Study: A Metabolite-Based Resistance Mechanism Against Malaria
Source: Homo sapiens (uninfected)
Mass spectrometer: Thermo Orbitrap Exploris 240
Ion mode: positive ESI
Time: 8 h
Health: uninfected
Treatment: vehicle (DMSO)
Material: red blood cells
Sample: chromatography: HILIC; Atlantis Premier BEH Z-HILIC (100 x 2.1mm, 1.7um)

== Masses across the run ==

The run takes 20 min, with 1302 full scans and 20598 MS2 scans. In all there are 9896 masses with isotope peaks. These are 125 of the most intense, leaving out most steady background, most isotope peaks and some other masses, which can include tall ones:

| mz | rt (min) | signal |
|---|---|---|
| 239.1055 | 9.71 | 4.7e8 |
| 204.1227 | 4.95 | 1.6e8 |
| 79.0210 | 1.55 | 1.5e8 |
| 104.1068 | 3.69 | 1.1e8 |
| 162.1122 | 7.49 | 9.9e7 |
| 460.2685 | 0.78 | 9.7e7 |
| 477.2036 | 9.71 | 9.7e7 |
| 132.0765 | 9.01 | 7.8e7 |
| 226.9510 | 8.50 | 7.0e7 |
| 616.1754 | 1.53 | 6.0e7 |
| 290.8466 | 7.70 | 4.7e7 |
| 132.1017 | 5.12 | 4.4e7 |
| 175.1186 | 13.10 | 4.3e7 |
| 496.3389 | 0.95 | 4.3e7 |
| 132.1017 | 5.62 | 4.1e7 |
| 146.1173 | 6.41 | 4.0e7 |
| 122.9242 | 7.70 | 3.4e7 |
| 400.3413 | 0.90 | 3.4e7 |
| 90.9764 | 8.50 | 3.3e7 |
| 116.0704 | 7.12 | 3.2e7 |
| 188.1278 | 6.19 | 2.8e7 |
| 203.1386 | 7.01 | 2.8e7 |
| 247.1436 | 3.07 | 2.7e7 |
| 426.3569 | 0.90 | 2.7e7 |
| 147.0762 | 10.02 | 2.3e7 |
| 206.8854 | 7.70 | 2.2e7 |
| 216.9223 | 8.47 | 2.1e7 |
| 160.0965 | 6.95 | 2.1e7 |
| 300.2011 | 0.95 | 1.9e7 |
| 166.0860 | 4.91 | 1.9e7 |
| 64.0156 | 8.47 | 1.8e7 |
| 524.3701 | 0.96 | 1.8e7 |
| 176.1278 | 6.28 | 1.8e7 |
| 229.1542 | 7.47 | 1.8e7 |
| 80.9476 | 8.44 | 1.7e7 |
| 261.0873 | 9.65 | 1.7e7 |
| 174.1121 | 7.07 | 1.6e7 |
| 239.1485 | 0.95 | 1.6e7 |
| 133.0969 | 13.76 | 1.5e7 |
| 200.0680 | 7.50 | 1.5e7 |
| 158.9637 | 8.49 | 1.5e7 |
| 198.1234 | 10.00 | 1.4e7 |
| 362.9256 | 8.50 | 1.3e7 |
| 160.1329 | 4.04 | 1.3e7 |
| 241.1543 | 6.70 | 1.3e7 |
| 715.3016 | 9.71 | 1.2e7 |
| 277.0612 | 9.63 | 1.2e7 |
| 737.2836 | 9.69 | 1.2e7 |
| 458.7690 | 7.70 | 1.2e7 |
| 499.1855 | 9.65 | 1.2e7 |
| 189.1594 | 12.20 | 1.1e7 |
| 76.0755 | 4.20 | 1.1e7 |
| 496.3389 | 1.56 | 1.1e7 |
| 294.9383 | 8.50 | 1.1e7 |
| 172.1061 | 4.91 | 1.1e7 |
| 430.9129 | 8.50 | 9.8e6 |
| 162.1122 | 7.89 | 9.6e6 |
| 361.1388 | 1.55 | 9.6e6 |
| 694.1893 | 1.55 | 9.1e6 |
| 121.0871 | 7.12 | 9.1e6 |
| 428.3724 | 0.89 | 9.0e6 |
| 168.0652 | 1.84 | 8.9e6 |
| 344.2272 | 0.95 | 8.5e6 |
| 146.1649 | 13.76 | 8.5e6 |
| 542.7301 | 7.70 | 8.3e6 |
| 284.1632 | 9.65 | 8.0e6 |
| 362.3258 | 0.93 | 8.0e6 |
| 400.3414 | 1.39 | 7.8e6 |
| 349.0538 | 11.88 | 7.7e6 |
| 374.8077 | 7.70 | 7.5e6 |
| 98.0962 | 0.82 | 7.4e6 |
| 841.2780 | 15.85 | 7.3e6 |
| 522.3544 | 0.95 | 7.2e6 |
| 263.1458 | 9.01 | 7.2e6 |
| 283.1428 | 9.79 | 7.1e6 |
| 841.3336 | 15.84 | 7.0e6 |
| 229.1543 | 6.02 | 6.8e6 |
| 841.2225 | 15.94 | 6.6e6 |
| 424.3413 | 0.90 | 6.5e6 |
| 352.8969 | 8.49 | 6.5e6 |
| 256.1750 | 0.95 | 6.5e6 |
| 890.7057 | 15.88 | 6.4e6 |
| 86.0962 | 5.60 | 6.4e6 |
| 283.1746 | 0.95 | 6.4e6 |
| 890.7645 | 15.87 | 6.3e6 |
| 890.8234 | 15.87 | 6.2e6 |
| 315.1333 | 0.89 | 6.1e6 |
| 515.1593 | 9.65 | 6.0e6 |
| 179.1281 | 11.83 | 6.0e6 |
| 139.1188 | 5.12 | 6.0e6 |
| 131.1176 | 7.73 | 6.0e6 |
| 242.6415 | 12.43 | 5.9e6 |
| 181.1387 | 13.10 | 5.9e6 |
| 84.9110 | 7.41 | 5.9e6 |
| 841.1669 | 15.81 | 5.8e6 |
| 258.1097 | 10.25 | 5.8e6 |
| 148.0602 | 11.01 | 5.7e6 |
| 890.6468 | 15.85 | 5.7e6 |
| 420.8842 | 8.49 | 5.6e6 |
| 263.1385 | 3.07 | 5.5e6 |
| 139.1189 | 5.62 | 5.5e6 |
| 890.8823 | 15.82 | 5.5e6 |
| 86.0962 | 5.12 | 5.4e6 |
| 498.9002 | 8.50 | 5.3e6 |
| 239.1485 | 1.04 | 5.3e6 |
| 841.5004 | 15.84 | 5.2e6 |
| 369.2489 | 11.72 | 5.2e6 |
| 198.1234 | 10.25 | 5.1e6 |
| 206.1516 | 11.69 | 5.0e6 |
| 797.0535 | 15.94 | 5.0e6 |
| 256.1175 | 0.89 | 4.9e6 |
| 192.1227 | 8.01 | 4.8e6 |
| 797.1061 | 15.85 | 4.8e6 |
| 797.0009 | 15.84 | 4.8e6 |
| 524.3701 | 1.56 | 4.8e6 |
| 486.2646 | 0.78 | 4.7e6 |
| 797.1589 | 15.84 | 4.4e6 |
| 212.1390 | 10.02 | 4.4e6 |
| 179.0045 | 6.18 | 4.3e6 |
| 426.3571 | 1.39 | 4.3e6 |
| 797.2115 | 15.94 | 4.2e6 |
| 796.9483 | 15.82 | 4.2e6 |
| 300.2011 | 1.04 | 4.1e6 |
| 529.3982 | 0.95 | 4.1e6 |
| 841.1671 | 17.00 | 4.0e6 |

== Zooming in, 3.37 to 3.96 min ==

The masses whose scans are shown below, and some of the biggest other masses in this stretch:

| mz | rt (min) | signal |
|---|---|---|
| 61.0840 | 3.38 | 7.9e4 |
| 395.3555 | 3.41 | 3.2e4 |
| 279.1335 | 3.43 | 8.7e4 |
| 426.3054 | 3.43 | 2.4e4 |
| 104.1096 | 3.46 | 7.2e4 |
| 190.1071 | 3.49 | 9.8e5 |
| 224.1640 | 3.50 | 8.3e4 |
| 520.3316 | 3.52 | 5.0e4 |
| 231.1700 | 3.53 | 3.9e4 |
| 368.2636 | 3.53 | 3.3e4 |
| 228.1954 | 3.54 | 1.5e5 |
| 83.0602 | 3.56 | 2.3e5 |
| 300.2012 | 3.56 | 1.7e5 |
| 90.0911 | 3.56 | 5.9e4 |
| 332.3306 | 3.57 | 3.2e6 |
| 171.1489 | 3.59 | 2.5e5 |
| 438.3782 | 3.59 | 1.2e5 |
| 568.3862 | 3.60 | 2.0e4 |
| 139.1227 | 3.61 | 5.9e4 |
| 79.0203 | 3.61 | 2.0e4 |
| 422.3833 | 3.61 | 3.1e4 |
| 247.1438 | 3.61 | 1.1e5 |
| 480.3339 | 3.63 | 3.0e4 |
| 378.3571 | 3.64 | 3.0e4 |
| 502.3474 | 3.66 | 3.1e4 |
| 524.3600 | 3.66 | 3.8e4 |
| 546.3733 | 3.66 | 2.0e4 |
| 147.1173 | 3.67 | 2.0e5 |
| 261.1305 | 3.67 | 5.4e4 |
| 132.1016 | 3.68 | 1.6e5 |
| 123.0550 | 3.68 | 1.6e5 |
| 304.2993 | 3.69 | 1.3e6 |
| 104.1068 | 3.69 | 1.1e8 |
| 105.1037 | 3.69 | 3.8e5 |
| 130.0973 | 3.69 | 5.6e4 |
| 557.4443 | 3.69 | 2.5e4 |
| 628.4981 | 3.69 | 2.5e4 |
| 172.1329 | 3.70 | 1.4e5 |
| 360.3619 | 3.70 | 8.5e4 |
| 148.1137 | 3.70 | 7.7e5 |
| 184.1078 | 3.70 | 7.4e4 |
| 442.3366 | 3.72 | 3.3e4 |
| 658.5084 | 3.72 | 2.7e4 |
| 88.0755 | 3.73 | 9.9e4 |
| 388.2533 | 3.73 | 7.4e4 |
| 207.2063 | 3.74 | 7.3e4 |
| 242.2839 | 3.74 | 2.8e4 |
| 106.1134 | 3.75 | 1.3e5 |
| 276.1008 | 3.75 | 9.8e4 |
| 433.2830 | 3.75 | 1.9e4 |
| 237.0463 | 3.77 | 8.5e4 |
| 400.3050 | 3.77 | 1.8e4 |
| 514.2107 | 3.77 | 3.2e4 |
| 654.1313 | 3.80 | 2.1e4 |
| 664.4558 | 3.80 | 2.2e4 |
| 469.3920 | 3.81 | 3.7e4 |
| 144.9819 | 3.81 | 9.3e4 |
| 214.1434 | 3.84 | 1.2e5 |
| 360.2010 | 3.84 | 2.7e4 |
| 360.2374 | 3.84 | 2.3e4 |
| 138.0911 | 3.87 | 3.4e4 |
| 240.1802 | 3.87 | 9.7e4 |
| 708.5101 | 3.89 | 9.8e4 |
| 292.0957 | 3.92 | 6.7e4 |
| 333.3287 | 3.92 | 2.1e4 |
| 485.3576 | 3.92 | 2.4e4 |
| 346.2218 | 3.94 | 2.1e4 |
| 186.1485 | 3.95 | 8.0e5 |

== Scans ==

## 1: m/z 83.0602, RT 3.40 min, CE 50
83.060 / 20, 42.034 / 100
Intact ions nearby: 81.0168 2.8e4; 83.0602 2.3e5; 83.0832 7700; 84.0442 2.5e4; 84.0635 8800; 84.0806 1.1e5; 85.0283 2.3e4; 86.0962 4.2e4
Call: The ion is C4H7N2+. This scan alone may not settle the call. Estimated probability 0.98.
Peak assignments:
- 42.034 = C2H4N+
- 83.060 = C4H7N2+ precursor

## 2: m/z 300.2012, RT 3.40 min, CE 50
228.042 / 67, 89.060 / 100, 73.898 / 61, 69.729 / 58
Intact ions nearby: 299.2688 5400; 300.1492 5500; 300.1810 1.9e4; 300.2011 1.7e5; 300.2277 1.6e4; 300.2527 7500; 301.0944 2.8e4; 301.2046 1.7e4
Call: Ion formula probably C12H30NO7+. This scan alone may not settle the call. Some main peaks are unassigned, so the spectrum may be mixed.

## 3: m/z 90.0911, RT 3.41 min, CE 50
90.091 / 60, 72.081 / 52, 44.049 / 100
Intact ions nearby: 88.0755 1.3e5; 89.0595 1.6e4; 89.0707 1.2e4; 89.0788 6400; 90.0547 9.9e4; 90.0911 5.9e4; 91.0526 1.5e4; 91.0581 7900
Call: C4H12NO+; most likely C4H11NO as [M+H]+. No structure assigned. Estimated probability 0.99. The spectrum may be mixed.
Structure candidates for C4H11NO [M+H]+, most likely first:
- 2-(ethylamino)ethanol, CCNCCO 0.27
- Dimethylethanolamine, CN(C)CCO 0.25
- 3-(methylamino)propan-1-ol, CNCCCO 0.05
- something else 0.43
Peak assignments:
- 44.049 = C2H6N+
- 72.081 = C4H10N+
- 90.091 = C4H12NO+ precursor

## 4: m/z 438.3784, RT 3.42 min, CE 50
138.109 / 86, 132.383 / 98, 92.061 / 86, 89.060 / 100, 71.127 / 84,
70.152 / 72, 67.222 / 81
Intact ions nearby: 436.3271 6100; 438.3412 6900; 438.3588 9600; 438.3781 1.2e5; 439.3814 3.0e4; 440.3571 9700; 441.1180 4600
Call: Ion formula probably C23H52NO6+. This scan alone may not settle the call. Some main peaks are unassigned, so the spectrum may be mixed.

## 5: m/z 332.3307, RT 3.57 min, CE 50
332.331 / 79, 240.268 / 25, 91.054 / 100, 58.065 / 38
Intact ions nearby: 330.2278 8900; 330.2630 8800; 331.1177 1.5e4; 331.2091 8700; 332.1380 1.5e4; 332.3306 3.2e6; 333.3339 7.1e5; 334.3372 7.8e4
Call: [M]+ of C23H42N: Benzyl-dimethyl-tetradecylammonium, CCCCCCCCCCCCCC[N+](C)(C)Cc1ccccc1, or an isomer much like it. Estimated probability 0.97.
Peak assignments:
- 58.065 = C3H8N+
- 91.054 = C7H7+
- 240.268 = C16H34N+
- 332.331 = C23H42N+ precursor

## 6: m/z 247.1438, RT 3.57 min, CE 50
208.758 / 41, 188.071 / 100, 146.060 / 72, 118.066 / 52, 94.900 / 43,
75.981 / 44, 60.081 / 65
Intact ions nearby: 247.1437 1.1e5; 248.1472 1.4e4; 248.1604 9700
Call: The ion is C14H19N2O2+. Estimated probability 1.00.
Peak assignments:
- 60.081 = C3H10N+
- 118.066 = C8H8N+
- 146.060 = C9H8NO+
- 188.071 = C11H10NO2+

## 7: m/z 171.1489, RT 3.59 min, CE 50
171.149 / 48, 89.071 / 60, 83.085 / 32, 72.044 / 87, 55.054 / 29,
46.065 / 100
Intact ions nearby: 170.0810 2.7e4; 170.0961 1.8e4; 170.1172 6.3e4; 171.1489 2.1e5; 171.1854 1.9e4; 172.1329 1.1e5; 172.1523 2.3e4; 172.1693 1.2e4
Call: 3-Cyclohexyl-1,1-dimethylurea, CN(C)C(=O)NC1CCCCC1; C9H18N2O, [M+H]+. No standard was run. Estimated probability 0.92.
Structure candidates for C9H18N2O [M+H]+, most likely first:
- 3-Cyclohexyl-1,1-dimethylurea, CN(C)C(=O)NC1CCCCC1 0.92
- something else 0.08
Peak assignments:
- 46.065 = C2H8N+
- 55.054 = C4H7+
- 72.044 = C3H6NO+
- 83.085 = C6H11+
- 89.071 = C3H9N2O+
- 171.149 = C9H19N2O+ precursor

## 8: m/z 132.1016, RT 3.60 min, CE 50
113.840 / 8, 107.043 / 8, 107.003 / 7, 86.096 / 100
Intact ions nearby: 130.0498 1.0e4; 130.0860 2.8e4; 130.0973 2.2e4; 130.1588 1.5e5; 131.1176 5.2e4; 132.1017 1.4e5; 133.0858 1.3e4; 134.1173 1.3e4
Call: C6H14NO2+; most likely C6H13NO2 as [M+H]+. No structure assigned. Estimated probability 0.91. Class: Carboxylic acids and derivatives.
Peak assignments:
- 86.096 = C5H12N+

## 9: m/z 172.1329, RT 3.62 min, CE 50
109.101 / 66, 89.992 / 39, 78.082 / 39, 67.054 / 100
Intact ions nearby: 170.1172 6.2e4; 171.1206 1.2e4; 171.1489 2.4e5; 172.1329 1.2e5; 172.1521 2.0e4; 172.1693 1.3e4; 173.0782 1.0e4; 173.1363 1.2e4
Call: The ion is C9H18NO2+. Estimated probability 0.99.
Peak assignments:
- 67.054 = C5H7+
- 109.101 = C8H13+

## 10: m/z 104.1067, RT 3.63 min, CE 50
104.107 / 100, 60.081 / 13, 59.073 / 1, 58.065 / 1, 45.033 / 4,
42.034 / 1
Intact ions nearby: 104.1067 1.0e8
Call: Choline, C[N+](C)(C)CCO; C5H14NO, [M]+. No standard was run. Estimated probability 0.95.
Structure candidates for C5H14NO [M]+, most likely first:
- Choline, C[N+](C)(C)CCO 0.95
- something else 0.05
Peak assignments:
- 42.034 = C2H4N+
- 45.033 = C2H5O+
- 58.065 = C3H8N+ dimethyliminium
- 60.081 = C3H10N+ protonated trimethylamine
- 104.107 = C5H14NO+ precursor

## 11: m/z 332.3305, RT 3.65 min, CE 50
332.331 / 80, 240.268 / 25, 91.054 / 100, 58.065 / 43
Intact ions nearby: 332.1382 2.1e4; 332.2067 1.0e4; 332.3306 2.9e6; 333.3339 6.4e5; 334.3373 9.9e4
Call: [M]+ of C23H42N: Benzyl-dimethyl-tetradecylammonium, CCCCCCCCCCCCCC[N+](C)(C)Cc1ccccc1, or an isomer much like it. Estimated probability 0.97. Class: Benzene and substituted derivatives.
Peak assignments:
- 58.065 = C3H8N+
- 91.054 = C7H7+
- 240.268 = C16H34N+
- 332.331 = C23H42N+ precursor

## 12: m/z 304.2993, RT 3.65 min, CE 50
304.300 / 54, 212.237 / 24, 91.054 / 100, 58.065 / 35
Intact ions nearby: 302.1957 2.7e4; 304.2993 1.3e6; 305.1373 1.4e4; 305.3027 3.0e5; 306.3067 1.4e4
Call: [M]+ of C21H38N: Benzododecinium, CCCCCCCCCCCC[N+](C)(C)Cc1ccccc1, or an isomer much like it. Estimated probability 0.97.
Peak assignments:
- 58.065 = C3H8N+
- 91.054 = C7H7+
- 212.237 = C14H30N+
- 304.300 = C21H38N+ precursor

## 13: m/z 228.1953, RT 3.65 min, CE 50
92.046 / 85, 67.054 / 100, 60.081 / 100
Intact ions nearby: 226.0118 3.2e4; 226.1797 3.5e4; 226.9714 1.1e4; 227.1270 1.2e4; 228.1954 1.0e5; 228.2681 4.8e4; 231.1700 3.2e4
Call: The ion is C13H26NO2+. Estimated probability 0.98.
Peak assignments:
- 60.081 = C3H10N+
- 67.054 = C5H7+

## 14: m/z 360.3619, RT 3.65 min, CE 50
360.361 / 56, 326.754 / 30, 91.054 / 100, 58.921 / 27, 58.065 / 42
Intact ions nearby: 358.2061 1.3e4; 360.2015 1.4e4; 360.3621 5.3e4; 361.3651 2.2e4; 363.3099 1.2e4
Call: The ion is C25H46N+. Estimated probability 1.00.
Peak assignments:
- 58.065 = C3H8N+
- 91.054 = C7H7+
- 360.361 = C25H46N+ precursor

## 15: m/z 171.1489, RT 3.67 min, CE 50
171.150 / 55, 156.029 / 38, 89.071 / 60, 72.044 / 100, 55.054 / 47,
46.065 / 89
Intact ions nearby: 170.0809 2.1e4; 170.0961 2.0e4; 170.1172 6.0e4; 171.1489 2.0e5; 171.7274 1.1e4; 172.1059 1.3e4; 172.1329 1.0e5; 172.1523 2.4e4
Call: C9H19N2O+; most likely C9H18N2O as [M+H]+. No structure assigned. Estimated probability 0.91.
Structure candidates for C9H18N2O [M+H]+, most likely first:
- 3-Cyclohexyl-1,1-dimethylurea, CN(C)C(=O)NC1CCCCC1 0.15
- something else 0.85
Peak assignments:
- 46.065 = C2H8N+
- 55.054 = C4H7+
- 72.044 = C3H6NO+
- 89.071 = C3H9N2O+
- 171.150 = C9H19N2O+ precursor

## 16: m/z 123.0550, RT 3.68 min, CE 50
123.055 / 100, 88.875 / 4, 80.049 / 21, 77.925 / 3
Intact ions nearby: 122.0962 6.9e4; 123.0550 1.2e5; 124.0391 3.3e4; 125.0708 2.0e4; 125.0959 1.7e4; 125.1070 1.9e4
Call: C6H7N2O+; most likely C6H6N2O as [M+H]+. No structure assigned. Estimated probability 0.91.
Structure candidates for C6H6N2O [M+H]+, most likely first:
- Nicotinamide, NC(=O)c1cccnc1 0.43
- Isonicotinamide, NC(=O)c1ccncc1 0.11
- 4H-pyrrolo[1,2-e][1,2,5]oxadiazine, C1=NOc2cccn2C1 0.04
- something else 0.42
Peak assignments:
- 80.049 = C5H6N+
- 123.055 = C6H7N2O+ precursor

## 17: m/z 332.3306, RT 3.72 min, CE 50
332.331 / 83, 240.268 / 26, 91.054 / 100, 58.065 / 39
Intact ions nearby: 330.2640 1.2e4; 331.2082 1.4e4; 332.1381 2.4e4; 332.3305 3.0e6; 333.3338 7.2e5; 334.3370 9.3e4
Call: [M]+ of C23H42N: Benzyl-dimethyl-tetradecylammonium, CCCCCCCCCCCCCC[N+](C)(C)Cc1ccccc1, or an isomer much like it. Estimated probability 0.97.
Peak assignments:
- 58.065 = C3H8N+
- 91.054 = C7H7+
- 240.268 = C16H34N+
- 332.331 = C23H42N+ precursor

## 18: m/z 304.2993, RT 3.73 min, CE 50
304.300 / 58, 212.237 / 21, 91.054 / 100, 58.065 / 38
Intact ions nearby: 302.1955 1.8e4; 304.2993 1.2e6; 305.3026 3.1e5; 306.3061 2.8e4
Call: The ion is C21H38N+. Estimated probability 1.00.
Peak assignments:
- 58.065 = C3H8N+
- 91.054 = C7H7+
- 212.237 = C14H30N+
- 304.300 = C21H38N+ precursor

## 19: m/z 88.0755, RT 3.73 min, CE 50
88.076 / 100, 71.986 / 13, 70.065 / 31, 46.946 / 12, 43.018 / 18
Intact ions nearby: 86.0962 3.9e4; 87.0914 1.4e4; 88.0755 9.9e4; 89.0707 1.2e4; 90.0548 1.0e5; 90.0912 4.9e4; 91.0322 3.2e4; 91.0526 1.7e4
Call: C4H10NO+; most likely C4H9NO as [M+H]+. No structure assigned. Estimated probability 0.89.
Structure candidates for C4H9NO [M+H]+, most likely first:
- 2-(1-Aziridinyl)ethanol, OCCN1CC1 0.32
- 3-aminobut-3-en-2-ol, C=C(N)C(C)O 0.06
- (1-methylaziridin-2-yl)methanol, CN1CC1CO 0.05
- something else 0.57
Peak assignments:
- 43.018 = C2H3O+
- 70.065 = C4H8N+
- 88.076 = C4H10NO+ precursor

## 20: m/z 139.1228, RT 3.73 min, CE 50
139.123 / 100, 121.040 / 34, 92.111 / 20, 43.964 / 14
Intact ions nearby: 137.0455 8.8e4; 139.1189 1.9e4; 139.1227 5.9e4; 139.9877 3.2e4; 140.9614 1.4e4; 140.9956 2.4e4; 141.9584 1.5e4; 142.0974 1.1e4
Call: The ion is C8H15N2+. This scan alone may not settle the call.

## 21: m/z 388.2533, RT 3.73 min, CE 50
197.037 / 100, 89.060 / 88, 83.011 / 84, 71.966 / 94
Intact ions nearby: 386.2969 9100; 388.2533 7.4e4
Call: Ion formula probably C16H38NO9+.

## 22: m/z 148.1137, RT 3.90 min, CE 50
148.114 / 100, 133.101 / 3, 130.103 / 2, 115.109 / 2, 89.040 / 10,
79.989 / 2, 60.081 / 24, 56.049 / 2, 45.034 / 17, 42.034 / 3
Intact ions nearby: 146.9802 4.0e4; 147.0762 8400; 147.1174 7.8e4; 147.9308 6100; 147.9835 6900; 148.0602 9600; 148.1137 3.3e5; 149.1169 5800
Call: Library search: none. No confident formula. Losses from the precursor: H2O to 130.103, C3H9N to 89.040. By mass alone: 133.101 C10H13+, 60.081 C3H10N+, 56.049 C3H6N+, 42.034 C2H4N+.

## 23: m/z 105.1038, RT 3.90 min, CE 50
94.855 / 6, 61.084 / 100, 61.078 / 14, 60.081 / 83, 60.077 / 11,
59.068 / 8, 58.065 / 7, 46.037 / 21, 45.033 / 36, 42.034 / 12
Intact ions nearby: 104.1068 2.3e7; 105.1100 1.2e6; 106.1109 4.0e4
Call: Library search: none. No confident formula. By mass alone: 60.081 C3H10N+, 58.065 C3H8N+, 45.033 C2H5O+. The spectrum may be mixed.

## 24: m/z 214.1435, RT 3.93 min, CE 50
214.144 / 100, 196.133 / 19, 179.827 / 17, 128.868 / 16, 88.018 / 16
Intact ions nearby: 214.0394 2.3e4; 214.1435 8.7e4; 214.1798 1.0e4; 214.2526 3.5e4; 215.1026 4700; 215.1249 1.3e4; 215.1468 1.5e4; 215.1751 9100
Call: Ion formula probably C11H20NO3+. Estimated probability 0.52.
Peak assignments:
- 196.133 = C11H18NO2+
- 214.144 = C11H20NO3+ precursor

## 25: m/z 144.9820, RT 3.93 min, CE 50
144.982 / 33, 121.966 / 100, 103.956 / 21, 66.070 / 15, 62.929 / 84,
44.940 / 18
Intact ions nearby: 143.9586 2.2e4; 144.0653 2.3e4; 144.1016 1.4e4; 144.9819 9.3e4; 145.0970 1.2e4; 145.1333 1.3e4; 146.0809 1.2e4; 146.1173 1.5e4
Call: Likely inorganic or metal-containing ion. Estimated probability 0.65.

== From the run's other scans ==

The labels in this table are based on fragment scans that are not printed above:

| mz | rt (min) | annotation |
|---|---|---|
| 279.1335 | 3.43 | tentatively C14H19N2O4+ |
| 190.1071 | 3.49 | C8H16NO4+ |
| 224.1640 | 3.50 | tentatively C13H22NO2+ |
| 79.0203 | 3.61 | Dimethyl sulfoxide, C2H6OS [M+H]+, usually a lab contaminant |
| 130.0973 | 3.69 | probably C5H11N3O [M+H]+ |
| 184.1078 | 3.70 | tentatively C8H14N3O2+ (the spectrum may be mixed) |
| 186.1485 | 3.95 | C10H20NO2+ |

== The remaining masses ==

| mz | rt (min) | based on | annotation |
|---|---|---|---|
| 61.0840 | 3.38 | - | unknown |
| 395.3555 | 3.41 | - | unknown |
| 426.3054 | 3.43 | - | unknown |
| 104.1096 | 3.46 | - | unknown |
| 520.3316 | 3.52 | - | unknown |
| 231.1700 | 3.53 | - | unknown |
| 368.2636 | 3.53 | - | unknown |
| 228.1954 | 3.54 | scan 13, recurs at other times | C13H26NO2+ (perhaps background, or a peak's tail) |
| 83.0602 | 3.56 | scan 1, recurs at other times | probably C4H7N2+ (perhaps background, or a peak's tail) |
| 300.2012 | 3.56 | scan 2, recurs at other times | tentatively C12H30NO7+ (the spectrum may be mixed) (perhaps background, or a peak's tail) |
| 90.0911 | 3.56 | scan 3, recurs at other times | probably C4H11NO [M+H]+ (the spectrum may be mixed) (perhaps background, or a peak's tail) |
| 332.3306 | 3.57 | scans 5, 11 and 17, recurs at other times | Benzyl-dimethyl-tetradecylammonium or an isomer, C23H42N [M]+, usually a lab contaminant (perhaps background, or a peak's tail) |
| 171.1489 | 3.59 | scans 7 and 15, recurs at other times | 3-Cyclohexyl-1,1-dimethylurea, C9H18N2O [M+H]+ (perhaps background, or a peak's tail) |
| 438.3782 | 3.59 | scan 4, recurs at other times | tentatively C23H52NO6+ (the spectrum may be mixed) (perhaps background, or a peak's tail) |
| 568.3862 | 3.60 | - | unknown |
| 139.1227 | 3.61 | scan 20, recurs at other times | probably C8H15N2+ (perhaps background, or a peak's tail) |
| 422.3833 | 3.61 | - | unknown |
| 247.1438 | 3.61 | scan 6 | C14H19N2O2+ |
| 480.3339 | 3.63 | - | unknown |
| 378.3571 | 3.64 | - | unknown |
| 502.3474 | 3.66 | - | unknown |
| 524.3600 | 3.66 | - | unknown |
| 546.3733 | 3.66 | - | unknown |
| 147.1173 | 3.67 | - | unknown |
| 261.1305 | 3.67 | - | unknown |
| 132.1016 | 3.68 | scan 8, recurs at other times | probably C6H13NO2 [M+H]+ (perhaps background, or a peak's tail) |
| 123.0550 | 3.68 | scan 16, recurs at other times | probably C6H6N2O [M+H]+ (perhaps background, or a peak's tail) |
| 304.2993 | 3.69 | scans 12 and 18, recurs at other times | Benzododecinium or an isomer, C21H38N [M]+, usually a lab contaminant (perhaps background, or a peak's tail) |
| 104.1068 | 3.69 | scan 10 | Choline, C5H14NO [M]+ |
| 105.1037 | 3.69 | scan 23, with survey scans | probably an isotope peak of 104.1068 |
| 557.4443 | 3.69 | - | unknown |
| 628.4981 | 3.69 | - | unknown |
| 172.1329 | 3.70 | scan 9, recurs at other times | C9H18NO2+ (perhaps background, or a peak's tail) |
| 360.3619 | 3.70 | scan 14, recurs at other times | C25H46N+ (perhaps background, or a peak's tail) |
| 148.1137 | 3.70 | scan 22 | unknown |
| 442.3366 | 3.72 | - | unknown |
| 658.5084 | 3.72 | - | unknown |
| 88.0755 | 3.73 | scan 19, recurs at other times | probably C4H9NO [M+H]+ (perhaps background, or a peak's tail) |
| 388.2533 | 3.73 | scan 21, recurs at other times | tentatively C16H38NO9+ (perhaps background, or a peak's tail) |
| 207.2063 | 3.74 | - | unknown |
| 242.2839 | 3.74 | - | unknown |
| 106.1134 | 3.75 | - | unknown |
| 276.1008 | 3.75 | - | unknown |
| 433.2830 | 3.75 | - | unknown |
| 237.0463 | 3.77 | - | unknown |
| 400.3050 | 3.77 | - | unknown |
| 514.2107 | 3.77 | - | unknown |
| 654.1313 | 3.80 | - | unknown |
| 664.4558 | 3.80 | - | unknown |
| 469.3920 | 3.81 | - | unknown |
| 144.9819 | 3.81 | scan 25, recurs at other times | probably an inorganic or metal-containing ion (perhaps background, or a peak's tail) |
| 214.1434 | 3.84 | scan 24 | tentatively C11H20NO3+ |
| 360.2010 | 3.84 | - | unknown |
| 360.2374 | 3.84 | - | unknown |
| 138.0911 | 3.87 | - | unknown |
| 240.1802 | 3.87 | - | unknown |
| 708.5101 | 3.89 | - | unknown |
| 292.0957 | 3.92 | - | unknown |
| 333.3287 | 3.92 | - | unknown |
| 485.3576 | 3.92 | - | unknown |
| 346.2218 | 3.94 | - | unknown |